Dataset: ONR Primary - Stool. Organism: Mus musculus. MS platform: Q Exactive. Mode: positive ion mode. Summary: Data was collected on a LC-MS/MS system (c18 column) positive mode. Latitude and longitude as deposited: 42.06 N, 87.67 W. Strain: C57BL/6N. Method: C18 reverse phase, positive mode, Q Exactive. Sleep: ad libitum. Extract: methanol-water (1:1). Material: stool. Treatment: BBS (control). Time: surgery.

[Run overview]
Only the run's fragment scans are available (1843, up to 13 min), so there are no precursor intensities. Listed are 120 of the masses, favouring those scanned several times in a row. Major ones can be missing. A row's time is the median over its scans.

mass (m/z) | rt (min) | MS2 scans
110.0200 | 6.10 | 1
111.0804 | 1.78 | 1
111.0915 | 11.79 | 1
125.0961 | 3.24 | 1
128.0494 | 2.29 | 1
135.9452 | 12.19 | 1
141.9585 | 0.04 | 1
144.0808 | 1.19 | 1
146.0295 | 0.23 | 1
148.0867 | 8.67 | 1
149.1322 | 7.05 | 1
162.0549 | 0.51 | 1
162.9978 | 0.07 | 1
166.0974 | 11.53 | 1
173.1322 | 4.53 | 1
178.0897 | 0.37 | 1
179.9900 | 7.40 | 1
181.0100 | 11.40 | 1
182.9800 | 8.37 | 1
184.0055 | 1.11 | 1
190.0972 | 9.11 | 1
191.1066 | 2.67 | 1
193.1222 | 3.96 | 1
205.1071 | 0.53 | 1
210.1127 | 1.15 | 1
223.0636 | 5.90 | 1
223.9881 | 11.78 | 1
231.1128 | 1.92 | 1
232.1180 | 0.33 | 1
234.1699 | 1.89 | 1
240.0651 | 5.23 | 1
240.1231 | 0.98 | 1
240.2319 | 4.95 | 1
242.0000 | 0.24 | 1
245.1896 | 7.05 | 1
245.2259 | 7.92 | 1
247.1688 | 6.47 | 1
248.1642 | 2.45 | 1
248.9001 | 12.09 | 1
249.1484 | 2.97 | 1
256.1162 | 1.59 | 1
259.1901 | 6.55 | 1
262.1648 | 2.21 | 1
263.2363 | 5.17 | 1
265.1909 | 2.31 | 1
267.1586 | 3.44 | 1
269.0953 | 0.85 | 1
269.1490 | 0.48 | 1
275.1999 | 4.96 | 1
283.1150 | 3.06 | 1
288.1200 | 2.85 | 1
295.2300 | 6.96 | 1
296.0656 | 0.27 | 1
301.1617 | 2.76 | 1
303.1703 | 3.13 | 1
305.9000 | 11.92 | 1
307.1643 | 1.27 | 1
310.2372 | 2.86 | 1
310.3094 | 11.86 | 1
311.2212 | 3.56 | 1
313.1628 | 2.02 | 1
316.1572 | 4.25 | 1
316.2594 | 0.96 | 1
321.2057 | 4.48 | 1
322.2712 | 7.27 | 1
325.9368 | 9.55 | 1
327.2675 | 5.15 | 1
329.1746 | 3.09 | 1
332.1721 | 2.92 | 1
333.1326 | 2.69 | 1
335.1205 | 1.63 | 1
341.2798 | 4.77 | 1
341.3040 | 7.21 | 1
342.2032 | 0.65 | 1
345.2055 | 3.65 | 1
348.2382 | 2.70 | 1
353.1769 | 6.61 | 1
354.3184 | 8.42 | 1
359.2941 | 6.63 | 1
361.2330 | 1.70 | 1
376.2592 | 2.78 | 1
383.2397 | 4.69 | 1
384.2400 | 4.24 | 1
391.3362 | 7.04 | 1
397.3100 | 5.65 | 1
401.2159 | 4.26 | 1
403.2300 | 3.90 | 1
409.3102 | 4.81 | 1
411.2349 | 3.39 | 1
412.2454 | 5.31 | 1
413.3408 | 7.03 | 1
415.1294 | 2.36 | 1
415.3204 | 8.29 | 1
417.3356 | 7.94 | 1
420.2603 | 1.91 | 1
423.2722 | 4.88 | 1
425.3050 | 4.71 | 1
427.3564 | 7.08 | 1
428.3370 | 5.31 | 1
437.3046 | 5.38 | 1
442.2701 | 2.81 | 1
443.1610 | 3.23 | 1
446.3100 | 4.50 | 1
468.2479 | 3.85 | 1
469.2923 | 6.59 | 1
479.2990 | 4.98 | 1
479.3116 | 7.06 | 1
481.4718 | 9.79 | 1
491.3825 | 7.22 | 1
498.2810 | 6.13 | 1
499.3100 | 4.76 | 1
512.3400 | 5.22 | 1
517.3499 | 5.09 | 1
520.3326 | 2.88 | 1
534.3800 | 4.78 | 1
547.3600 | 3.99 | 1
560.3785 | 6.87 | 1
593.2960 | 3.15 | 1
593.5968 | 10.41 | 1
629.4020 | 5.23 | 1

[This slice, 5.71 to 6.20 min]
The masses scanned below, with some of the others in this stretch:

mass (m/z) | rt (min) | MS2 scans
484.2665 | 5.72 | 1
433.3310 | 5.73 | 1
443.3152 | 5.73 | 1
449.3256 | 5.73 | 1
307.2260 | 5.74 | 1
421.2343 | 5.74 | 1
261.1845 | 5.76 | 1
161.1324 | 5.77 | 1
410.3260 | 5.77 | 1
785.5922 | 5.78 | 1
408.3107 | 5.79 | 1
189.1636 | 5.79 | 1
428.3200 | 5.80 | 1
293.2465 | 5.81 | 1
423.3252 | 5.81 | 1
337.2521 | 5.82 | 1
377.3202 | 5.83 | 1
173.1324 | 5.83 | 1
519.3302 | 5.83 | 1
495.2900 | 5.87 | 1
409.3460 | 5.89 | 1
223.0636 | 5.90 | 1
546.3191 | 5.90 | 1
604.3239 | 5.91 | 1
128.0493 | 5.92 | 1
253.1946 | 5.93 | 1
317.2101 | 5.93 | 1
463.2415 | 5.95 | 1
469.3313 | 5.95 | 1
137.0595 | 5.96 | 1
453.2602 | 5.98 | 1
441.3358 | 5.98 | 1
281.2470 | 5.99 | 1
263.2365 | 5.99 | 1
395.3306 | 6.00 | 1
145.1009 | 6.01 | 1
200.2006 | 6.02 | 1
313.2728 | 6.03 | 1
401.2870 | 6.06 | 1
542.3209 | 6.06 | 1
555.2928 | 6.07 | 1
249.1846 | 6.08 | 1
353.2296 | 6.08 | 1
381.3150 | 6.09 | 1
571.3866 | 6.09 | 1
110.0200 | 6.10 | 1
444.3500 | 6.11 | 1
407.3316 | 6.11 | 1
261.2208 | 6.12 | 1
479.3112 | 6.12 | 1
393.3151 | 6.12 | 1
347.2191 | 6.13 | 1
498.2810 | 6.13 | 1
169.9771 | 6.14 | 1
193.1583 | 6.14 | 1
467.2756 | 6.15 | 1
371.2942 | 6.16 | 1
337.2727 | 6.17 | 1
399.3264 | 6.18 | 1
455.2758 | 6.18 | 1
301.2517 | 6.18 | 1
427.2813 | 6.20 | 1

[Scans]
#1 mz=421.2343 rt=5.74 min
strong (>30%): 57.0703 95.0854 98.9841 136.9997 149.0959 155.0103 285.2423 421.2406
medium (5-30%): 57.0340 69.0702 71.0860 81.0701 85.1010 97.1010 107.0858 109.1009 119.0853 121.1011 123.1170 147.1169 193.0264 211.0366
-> Likely the lipid LPG 14:0 (C20H41O9P, [M+H-2H2O]+). (p = 0.73).
Fragment ions: 57.0340 C3H5O+ | 57.0703 C4H9+ | 69.0702 C5H9+ | 71.0860 C5H11+ | 81.0701 C6H9+ | 85.1010 C6H13+ | 95.0854 C7H11+ | 97.1010 C7H13+ | 98.9841 H4O4P+ | 107.0858 C8H11+ | 109.1009 C8H13+ | 119.0853 C9H11+ | 121.1011 C9H13+ | 123.1170 C9H15+ | 136.9997 C3H6O4P+ | 147.1169 C11H15+ | 149.0959 C10H13O+ | 155.0103 C3H8O5P+ | 193.0264 C6H10O5P+ | 211.0366 C6H12O6P+ | 285.2423 C17H33O3+

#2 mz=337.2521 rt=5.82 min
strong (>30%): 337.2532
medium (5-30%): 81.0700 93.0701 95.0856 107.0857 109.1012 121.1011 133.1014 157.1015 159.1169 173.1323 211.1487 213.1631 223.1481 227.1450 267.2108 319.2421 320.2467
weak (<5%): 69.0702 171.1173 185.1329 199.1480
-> Ion formula C24H33O+; adduct and structure open. (p = 0.99).
Fragment ions: 69.0702 C5H9+ | 81.0700 C6H9+ | 93.0701 C7H9+ | 95.0856 C7H11+ | 107.0857 C8H11+ | 109.1012 C8H13+ | 121.1011 C9H13+ | 133.1014 C10H13+ | 157.1015 C12H13+ | 159.1169 C12H15+ | 171.1173 C13H15+ | 173.1323 C13H17+ | 185.1329 C14H17+ | 199.1480 C15H19+ | 211.1487 C16H19+ | 213.1631 C16H21+ | 223.1481 C17H19+ | 267.2108 C20H27+ | 319.2421 C24H31+ | 337.2532 C24H33O+ precursor

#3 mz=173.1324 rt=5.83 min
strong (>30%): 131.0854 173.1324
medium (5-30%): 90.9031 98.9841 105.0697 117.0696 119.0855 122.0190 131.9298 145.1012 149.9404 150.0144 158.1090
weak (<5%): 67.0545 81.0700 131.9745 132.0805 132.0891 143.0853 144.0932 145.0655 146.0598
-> Ion formula C13H17+; adduct and structure open. (p = 0.99).
Ranked candidates for C13H18O [M+H-H2O]+: 4,6,7-trimethyl-1,2,3,4-tetrahydronaphthalen-1-ol, Cc1cc2c(cc1C)C(O)CCC2C (10%) | 2,2,4,7-tetramethyl-1,3-dihydroinden-1-ol, Cc1ccc(C)c2c1CC(C)(C)C2O (4%) | other (86%)
Fragment ions: 105.0697 C8H9+ | 117.0696 C9H9+ | 119.0855 C9H11+ | 131.0854 C10H11+ | 145.1012 C11H13+ | 158.1090 C12H14+• | 173.1324 C13H17+ precursor

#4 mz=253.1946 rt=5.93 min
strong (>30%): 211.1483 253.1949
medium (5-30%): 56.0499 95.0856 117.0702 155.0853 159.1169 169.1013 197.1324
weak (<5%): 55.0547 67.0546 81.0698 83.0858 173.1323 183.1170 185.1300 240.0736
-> Ion formula C19H25+; adduct and structure open. (p = 1.00).
Fragment ions: 55.0547 C4H7+ | 67.0546 C5H7+ | 81.0698 C6H9+ | 83.0858 C6H11+ | 95.0856 C7H11+ | 117.0702 C9H9+ | 155.0853 C12H11+ | 159.1169 C12H15+ | 169.1013 C13H13+ | 173.1323 C13H17+ | 183.1170 C14H15+ | 197.1324 C15H17+ | 211.1483 C16H19+ | 253.1949 C19H25+ precursor

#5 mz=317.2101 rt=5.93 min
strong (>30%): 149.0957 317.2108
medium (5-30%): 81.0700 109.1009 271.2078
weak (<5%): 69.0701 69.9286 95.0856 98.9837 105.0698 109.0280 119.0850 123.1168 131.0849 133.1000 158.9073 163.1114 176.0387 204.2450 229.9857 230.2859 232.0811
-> Ion formula C20H29O3+; adduct and structure open. (p = 0.98).
Ranked candidates for C20H28O3 [M+H]+: Cinerin i, CC=CCC1=C(C)C(OC(=O)C2C(C=C(C)C)C2(C)C)CC1=O (29%) | other (71%)
Fragment ions: 69.0701 C5H9+ | 81.0700 C6H9+ | 95.0856 C7H11+ | 105.0698 C8H9+ | 109.0280 C6H5O2+ | 109.1009 C8H13+ | 119.0850 C9H11+ | 123.1168 C9H15+ | 131.0849 C10H11+ | 149.0957 C10H13O+ | 163.1114 C11H15O+ | 317.2108 C20H29O3+ precursor

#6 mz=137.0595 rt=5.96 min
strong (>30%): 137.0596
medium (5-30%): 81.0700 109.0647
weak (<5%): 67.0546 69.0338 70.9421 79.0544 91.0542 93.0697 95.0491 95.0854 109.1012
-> Ion formula C8H9O2+; adduct and structure open. (p = 1.00).
Fragment ions: 67.0546 C5H7+ | 69.0338 C4H5O+ | 79.0544 C6H7+ | 81.0700 C6H9+ | 91.0542 C7H7+ | 109.0647 C7H9O+ | 137.0596 C8H9O2+ precursor

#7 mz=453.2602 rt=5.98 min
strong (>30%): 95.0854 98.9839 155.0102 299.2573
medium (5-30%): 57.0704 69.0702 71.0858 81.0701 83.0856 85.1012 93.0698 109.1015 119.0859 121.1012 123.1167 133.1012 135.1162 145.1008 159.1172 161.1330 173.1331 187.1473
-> Ion formula probably C21H42O8P+. (p = 0.70). Likely class: Glycerophospholipids.
Fragment ions: 57.0704 C4H9+ | 69.0702 C5H9+ | 71.0858 C5H11+ | 81.0701 C6H9+ | 83.0856 C6H11+ | 85.1012 C6H13+ | 93.0698 C7H9+ | 95.0854 C7H11+ | 98.9839 H4O4P+ | 109.1015 C8H13+ | 119.0859 C9H11+ | 121.1012 C9H13+ | 123.1167 C9H15+ | 133.1012 C10H13+ | 135.1162 C10H15+ | 145.1008 C11H13+ | 155.0102 C3H8O5P+ | 159.1172 C12H15+ | 161.1330 C12H17+ | 173.1331 C13H17+ | 187.1473 C14H19+ | 299.2573 C18H35O3+

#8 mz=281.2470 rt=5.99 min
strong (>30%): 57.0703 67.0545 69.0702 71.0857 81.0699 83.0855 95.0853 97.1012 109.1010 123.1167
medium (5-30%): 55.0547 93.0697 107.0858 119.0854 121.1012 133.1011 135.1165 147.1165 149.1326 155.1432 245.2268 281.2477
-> Ion formula C18H33O2+; adduct and structure open. (p = 1.00).
Fragment ions: 55.0547 C4H7+ | 57.0703 C4H9+ | 67.0545 C5H7+ | 69.0702 C5H9+ | 71.0857 C5H11+ | 81.0699 C6H9+ | 83.0855 C6H11+ | 93.0697 C7H9+ | 95.0853 C7H11+ | 97.1012 C7H13+ | 107.0858 C8H11+ | 109.1010 C8H13+ | 119.0854 C9H11+ | 121.1012 C9H13+ | 123.1167 C9H15+ | 133.1011 C10H13+ | 135.1165 C10H15+ | 147.1165 C11H15+ | 149.1326 C11H17+ | 155.1432 C10H19O+ | 245.2268 C18H29+ | 281.2477 C18H33O2+ precursor

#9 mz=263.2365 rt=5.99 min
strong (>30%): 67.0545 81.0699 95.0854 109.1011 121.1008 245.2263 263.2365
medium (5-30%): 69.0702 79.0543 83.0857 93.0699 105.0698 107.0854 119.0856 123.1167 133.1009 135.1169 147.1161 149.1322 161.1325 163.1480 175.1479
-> Ion formula C18H31O+; adduct and structure open. (p = 1.00). Likely class: Fatty Acyls.
Fragment ions: 67.0545 C5H7+ | 69.0702 C5H9+ | 79.0543 C6H7+ | 81.0699 C6H9+ | 83.0857 C6H11+ | 93.0699 C7H9+ | 95.0854 C7H11+ | 105.0698 C8H9+ | 107.0854 C8H11+ | 109.1011 C8H13+ | 119.0856 C9H11+ | 121.1008 C9H13+ | 123.1167 C9H15+ | 133.1009 C10H13+ | 135.1169 C10H15+ | 147.1161 C11H15+ | 149.1322 C11H17+ | 161.1325 C12H17+ | 163.1480 C12H19+ | 175.1479 C13H19+ | 245.2263 C18H29+ | 263.2365 C18H31O+ precursor

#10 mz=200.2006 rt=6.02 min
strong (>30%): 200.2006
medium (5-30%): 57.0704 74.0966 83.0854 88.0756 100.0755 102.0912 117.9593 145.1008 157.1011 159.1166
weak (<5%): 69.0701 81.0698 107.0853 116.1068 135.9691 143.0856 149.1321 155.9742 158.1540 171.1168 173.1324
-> Ion C12H26NO+, likely [M+H]+ of C12H25NO; structure open. (p = 0.94).
Ranked candidates for C12H25NO [M+H]+: N,N-diethyloctanamide, CCCCCCCC(=O)N(CC)CC (38%) | Dodecanamide, CCCCCCCCCCCC(N)=O (7%) | other (55%)
Fragment ions: 57.0704 C4H9+ | 69.0701 C5H9+ | 74.0966 C4H12N+ | 81.0698 C6H9+ | 83.0854 C6H11+ | 88.0756 C4H10NO+ | 100.0755 C5H10NO+ | 102.0912 C5H12NO+ | 107.0853 C8H11+ | 116.1068 C6H14NO+ | 158.1540 C9H20NO+ | 200.2006 C12H26NO+ precursor

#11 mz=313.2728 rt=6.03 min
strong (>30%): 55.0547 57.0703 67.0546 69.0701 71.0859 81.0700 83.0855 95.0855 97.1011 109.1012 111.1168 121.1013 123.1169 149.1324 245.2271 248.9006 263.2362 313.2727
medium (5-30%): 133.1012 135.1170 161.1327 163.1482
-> Ion formula C19H37O3+; adduct and structure open. (p = 1.00). Likely class: Fatty Acyls.
Fragment ions: 55.0547 C4H7+ | 57.0703 C4H9+ | 67.0546 C5H7+ | 69.0701 C5H9+ | 71.0859 C5H11+ | 81.0700 C6H9+ | 83.0855 C6H11+ | 95.0855 C7H11+ | 97.1011 C7H13+ | 109.1012 C8H13+ | 111.1168 C8H15+ | 121.1013 C9H13+ | 123.1169 C9H15+ | 133.1012 C10H13+ | 135.1170 C10H15+ | 149.1324 C11H17+ | 161.1327 C12H17+ | 163.1482 C12H19+ | 245.2271 C18H29+ | 263.2362 C18H31O+ | 313.2727 C19H37O3+ precursor

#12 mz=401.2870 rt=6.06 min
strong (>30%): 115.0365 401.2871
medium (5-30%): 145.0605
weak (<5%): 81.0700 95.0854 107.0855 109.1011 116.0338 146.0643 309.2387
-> Ion C20H42NaO6+, likely [M+Na]+ of C20H42O6; structure open. This scan alone may not settle the call. (p = 0.79).
Fragment ions: 95.0854 C7H11+ | 115.0365 C3H8NaO3+ | 309.2387 C17H34NaO3+ | 401.2871 C20H42NaO6+ precursor

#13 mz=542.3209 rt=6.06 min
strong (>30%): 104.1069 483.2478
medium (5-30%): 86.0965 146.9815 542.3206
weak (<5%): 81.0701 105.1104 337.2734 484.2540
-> Ion C26H50NNaO7P+, likely [M+Na]+ of C26H50NO7P; structure open. (p = 0.99). Likely class: Glycerophospholipids.
Fragment ions: 86.0965 C5H12N+ | 104.1069 C5H14NO+ | 146.9815 C2H5NaO4P+ | 337.2734 C21H37O3+ | 483.2478 C23H41NaO7P+ | 542.3206 C26H50NNaO7P+ precursor

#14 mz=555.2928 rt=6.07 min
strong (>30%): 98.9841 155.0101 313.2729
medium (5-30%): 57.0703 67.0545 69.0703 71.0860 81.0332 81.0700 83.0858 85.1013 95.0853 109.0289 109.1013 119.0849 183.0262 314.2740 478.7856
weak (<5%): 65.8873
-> Likely the lipid LPI 16:0 (C25H49O12P, [M+H-H2O]+). (p = 0.81).
Fragment ions: 57.0703 C4H9+ | 67.0545 C5H7+ | 69.0703 C5H9+ | 71.0860 C5H11+ | 81.0332 C5H5O+ | 81.0700 C6H9+ | 83.0858 C6H11+ | 85.1013 C6H13+ | 95.0853 C7H11+ | 98.9841 H4O4P+ | 109.0289 C6H5O2+ | 109.1013 C8H13+ | 119.0849 C9H11+ | 155.0101 C3H8O5P+ | 313.2729 C19H37O3+

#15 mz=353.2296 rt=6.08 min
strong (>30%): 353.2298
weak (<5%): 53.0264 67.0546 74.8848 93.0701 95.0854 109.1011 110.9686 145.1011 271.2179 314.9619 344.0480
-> Ion formula probably C18H34NaO5+. This ion alone may not settle the call. (p = 0.71).
Fragment ions: 67.0546 C5H7+ | 93.0701 C7H9+ | 95.0854 C7H11+ | 109.1011 C8H13+ | 110.9686 C2NaO4+ | 145.1011 C11H13+ | 353.2298 C18H34NaO5+ precursor

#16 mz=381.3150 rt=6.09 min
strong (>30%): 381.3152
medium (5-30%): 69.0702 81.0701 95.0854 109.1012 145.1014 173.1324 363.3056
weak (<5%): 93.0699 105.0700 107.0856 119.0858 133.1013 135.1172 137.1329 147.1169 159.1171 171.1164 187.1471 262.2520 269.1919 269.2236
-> Ion formula C27H41O+; adduct and structure open. (p = 0.98).
Fragment ions: 69.0702 C5H9+ | 81.0701 C6H9+ | 93.0699 C7H9+ | 95.0854 C7H11+ | 105.0700 C8H9+ | 107.0856 C8H11+ | 109.1012 C8H13+ | 119.0858 C9H11+ | 133.1013 C10H13+ | 135.1172 C10H15+ | 137.1329 C10H17+ | 145.1014 C11H13+ | 147.1169 C11H15+ | 159.1171 C12H15+ | 171.1164 C13H15+ | 173.1324 C13H17+ | 187.1471 C14H19+ | 363.3056 C27H39+ | 381.3152 C27H41O+ precursor

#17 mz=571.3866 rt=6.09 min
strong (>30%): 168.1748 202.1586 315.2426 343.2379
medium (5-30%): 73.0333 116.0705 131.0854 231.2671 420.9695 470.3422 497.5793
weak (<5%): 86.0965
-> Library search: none. Ranked ion formulas (unconfirmed): C30H56N2O6P+, score 0.08. Small ions: 168.1748 C11H22N+, 131.0854 C10H11+, 116.0705 C5H10NO2+.

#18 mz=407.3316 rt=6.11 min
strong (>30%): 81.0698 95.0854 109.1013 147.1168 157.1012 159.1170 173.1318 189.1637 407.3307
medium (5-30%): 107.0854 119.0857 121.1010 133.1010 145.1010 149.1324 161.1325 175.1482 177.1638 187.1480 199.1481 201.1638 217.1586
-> Ion formula C29H43O+; adduct and structure open. (p = 0.94). Likely class: Prenol lipids.
Fragment ions: 81.0698 C6H9+ | 95.0854 C7H11+ | 107.0854 C8H11+ | 109.1013 C8H13+ | 119.0857 C9H11+ | 121.1010 C9H13+ | 133.1010 C10H13+ | 145.1010 C11H13+ | 147.1168 C11H15+ | 149.1324 C11H17+ | 157.1012 C12H13+ | 159.1170 C12H15+ | 161.1325 C12H17+ | 173.1318 C13H17+ | 175.1482 C13H19+ | 177.1638 C13H21+ | 187.1480 C14H19+ | 189.1637 C14H21+ | 199.1481 C15H19+ | 201.1638 C15H21+ | 217.1586 C15H21O+ | 407.3307 C29H43O+ precursor

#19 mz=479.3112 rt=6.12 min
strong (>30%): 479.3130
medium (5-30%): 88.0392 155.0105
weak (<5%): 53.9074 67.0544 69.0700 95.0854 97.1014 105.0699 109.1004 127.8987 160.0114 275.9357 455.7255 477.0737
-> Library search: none. Formula: undetermined. Small ions: 109.1004 C8H13+, 105.0699 C8H9+, 97.1014 C7H13+, 95.0854 C7H11+, 88.0392 C3H6NO2+, 69.0700 C5H9+, 67.0544 C5H7+.

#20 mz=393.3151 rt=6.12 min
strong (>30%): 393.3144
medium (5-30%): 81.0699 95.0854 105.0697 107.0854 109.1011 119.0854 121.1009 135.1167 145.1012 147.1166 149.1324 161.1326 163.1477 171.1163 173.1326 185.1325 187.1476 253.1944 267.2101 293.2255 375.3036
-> Ion formula C28H41O+; adduct and structure open. (p = 0.90).
Fragment ions: 81.0699 C6H9+ | 95.0854 C7H11+ | 105.0697 C8H9+ | 107.0854 C8H11+ | 109.1011 C8H13+ | 119.0854 C9H11+ | 121.1009 C9H13+ | 135.1167 C10H15+ | 145.1012 C11H13+ | 147.1166 C11H15+ | 149.1324 C11H17+ | 161.1326 C12H17+ | 163.1477 C12H19+ | 171.1163 C13H15+ | 173.1326 C13H17+ | 185.1325 C14H17+ | 187.1476 C14H19+ | 253.1944 C19H25+ | 267.2101 C20H27+ | 293.2255 C22H29+ | 375.3036 C28H39+ | 393.3144 C28H41O+ precursor

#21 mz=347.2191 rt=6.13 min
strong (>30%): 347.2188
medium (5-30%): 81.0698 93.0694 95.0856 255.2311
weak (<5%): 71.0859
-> Ion formula probably C19H32NaO4+. (p = 0.51).
Ranked candidates for C19H32O4 [M+Na]+: Protolichesterinic acid, C=C1C(=O)OC(CCCCCCCCCCCCC)C1C(=O)O (34%) | Lichesterinic acid, CCCCCCCCCCCCCC1OC(=O)C(C)=C1C(=O)O (3%) | other (63%)
Fragment ions: 71.0859 C5H11+ | 81.0698 C6H9+ | 93.0694 C7H9+ | 95.0856 C7H11+ | 255.2311 C16H31O2+ | 347.2188 C19H32NaO4+ precursor

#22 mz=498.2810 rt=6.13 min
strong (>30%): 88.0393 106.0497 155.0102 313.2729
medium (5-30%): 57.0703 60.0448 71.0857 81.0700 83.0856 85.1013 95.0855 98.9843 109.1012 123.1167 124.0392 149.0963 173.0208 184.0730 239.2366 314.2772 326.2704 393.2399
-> A weak lead: LPS 16:0, C22H44NO9P, [M+H]+. (p = 0.60).
Fragment ions: 57.0703 C4H9+ | 60.0448 C2H6NO+ | 71.0857 C5H11+ | 81.0700 C6H9+ | 83.0856 C6H11+ | 85.1013 C6H13+ | 88.0393 C3H6NO2+ | 95.0855 C7H11+ | 98.9843 H4O4P+ | 106.0497 C3H8NO3+ | 109.1012 C8H13+ | 123.1167 C9H15+ | 124.0392 C6H6NO2+ | 149.0963 C10H13O+ | 155.0102 C3H8O5P+ | 173.0208 C3H10O6P+ | 184.0730 C5H15NO4P+ | 239.2366 C16H31O+ | 313.2729 C19H37O3+ | 393.2399 C19H38O6P+

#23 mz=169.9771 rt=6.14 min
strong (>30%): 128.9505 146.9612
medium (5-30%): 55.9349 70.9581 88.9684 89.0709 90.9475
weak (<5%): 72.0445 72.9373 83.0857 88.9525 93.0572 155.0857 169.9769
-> Likely inorganic or metal-containing ion. (p = 0.80)

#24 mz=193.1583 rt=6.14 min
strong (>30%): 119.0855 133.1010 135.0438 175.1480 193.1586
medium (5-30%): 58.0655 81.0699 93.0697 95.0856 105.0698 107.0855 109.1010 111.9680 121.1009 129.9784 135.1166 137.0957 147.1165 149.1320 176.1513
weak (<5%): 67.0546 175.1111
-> Ion C13H21O+, likely [M+H]+ of C13H20O; structure open. (p = 0.79).
Fragment ions: 67.0546 C5H7+ | 81.0699 C6H9+ | 93.0697 C7H9+ | 95.0856 C7H11+ | 105.0698 C8H9+ | 107.0855 C8H11+ | 109.1010 C8H13+ | 119.0855 C9H11+ | 121.1009 C9H13+ | 133.1010 C10H13+ | 135.1166 C10H15+ | 137.0957 C9H13O+ | 147.1165 C11H15+ | 149.1320 C11H17+ | 175.1480 C13H19+ | 193.1586 C13H21O+ precursor

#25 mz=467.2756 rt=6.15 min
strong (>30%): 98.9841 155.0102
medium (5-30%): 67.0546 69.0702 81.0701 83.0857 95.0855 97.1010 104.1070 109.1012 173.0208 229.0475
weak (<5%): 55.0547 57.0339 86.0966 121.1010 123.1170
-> Ion formula C22H44O8P+; adduct and structure open. (p = 0.99). Likely class: Glycerophospholipids.
Fragment ions: 67.0546 C5H7+ | 69.0702 C5H9+ | 81.0701 C6H9+ | 83.0857 C6H11+ | 95.0855 C7H11+ | 97.1010 C7H13+ | 98.9841 H4O4P+ | 109.1012 C8H13+ | 155.0102 C3H8O5P+ | 173.0208 C3H10O6P+ | 229.0475 C6H14O7P+

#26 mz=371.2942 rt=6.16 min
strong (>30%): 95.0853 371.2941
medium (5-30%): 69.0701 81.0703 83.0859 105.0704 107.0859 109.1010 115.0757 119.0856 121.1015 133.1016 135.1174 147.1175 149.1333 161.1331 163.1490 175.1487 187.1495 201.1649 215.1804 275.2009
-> Ion formula C25H39O2+; adduct and structure open. (p = 1.00). Likely class: Steroids and steroid derivatives.
Fragment ions: 69.0701 C5H9+ | 81.0703 C6H9+ | 83.0859 C6H11+ | 95.0853 C7H11+ | 105.0704 C8H9+ | 107.0859 C8H11+ | 109.1010 C8H13+ | 115.0757 C6H11O2+ | 119.0856 C9H11+ | 121.1015 C9H13+ | 133.1016 C10H13+ | 135.1174 C10H15+ | 147.1175 C11H15+ | 149.1333 C11H17+ | 161.1331 C12H17+ | 175.1487 C13H19+ | 275.2009 C18H27O2+ | 371.2941 C25H39O2+ precursor

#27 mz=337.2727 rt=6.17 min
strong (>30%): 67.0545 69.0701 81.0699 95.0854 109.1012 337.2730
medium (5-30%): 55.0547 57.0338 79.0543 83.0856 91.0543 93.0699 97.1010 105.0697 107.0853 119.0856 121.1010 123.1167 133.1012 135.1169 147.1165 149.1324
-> Ion formula C21H37O3+; adduct and structure open. (p = 1.00).
Fragment ions: 55.0547 C4H7+ | 57.0338 C3H5O+ | 67.0545 C5H7+ | 69.0701 C5H9+ | 79.0543 C6H7+ | 81.0699 C6H9+ | 83.0856 C6H11+ | 91.0543 C7H7+ | 93.0699 C7H9+ | 95.0854 C7H11+ | 97.1010 C7H13+ | 105.0697 C8H9+ | 107.0853 C8H11+ | 109.1012 C8H13+ | 119.0856 C9H11+ | 121.1010 C9H13+ | 123.1167 C9H15+ | 133.1012 C10H13+ | 135.1169 C10H15+ | 147.1165 C11H15+ | 149.1324 C11H17+ | 337.2730 C21H37O3+ precursor

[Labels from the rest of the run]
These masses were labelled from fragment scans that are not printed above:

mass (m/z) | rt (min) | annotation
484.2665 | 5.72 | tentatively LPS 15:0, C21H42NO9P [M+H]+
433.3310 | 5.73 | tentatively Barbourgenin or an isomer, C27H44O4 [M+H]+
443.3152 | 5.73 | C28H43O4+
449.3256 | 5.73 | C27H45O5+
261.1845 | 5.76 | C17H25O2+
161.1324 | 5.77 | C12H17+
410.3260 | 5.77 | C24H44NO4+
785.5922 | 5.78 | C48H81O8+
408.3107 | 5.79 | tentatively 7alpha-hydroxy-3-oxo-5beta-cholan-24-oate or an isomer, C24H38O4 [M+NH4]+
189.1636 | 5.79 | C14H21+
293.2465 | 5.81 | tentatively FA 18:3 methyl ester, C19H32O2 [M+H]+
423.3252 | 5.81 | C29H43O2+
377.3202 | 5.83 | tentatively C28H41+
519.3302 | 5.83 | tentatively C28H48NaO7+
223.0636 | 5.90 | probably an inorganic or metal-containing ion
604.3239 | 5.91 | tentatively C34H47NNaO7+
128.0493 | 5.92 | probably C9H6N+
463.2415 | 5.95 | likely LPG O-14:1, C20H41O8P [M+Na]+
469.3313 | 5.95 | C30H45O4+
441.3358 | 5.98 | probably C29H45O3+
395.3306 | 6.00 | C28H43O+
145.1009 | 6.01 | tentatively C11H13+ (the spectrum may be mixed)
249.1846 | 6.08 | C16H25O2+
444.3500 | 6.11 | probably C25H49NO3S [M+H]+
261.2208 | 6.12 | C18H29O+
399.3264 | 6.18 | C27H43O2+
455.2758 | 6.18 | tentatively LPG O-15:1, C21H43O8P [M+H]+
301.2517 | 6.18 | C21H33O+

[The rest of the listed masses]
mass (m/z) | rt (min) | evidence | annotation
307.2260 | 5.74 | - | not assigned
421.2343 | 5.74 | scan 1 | likely LPG 14:0, C20H41O9P [M+H-2H2O]+
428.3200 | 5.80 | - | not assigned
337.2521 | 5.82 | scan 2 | C24H33O+
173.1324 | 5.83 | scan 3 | C13H17+
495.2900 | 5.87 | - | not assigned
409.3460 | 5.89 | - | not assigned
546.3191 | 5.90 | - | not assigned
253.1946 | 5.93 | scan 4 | C19H25+
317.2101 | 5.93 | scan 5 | C20H29O3+
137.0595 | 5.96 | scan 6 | C8H9O2+
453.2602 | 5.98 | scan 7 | tentatively C21H42O8P+
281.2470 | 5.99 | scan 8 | C18H33O2+
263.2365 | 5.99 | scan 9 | C18H31O+
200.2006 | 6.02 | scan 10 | probably C12H25NO [M+H]+
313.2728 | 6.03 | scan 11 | C19H37O3+
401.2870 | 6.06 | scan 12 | probably C20H42O6 [M+Na]+
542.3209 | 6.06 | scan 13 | probably C26H50NO7P [M+Na]+
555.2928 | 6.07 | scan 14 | likely LPI 16:0, C25H49O12P [M+H-H2O]+
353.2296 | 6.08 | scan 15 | tentatively C18H34NaO5+
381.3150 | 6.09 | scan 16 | C27H41O+
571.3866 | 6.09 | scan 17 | not assigned
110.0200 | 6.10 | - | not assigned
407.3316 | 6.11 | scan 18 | C29H43O+
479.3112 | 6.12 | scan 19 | not assigned
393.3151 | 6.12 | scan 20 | C28H41O+
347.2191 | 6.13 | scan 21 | tentatively C19H32NaO4+
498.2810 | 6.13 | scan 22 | tentatively LPS 16:0, C22H44NO9P [M+H]+
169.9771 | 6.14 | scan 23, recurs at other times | probably an inorganic or metal-containing ion (perhaps background, or a peak's tail)
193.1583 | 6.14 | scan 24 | probably C13H20O [M+H]+
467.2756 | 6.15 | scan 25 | C22H44O8P+
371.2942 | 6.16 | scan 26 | C25H39O2+
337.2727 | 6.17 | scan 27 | C21H37O3+
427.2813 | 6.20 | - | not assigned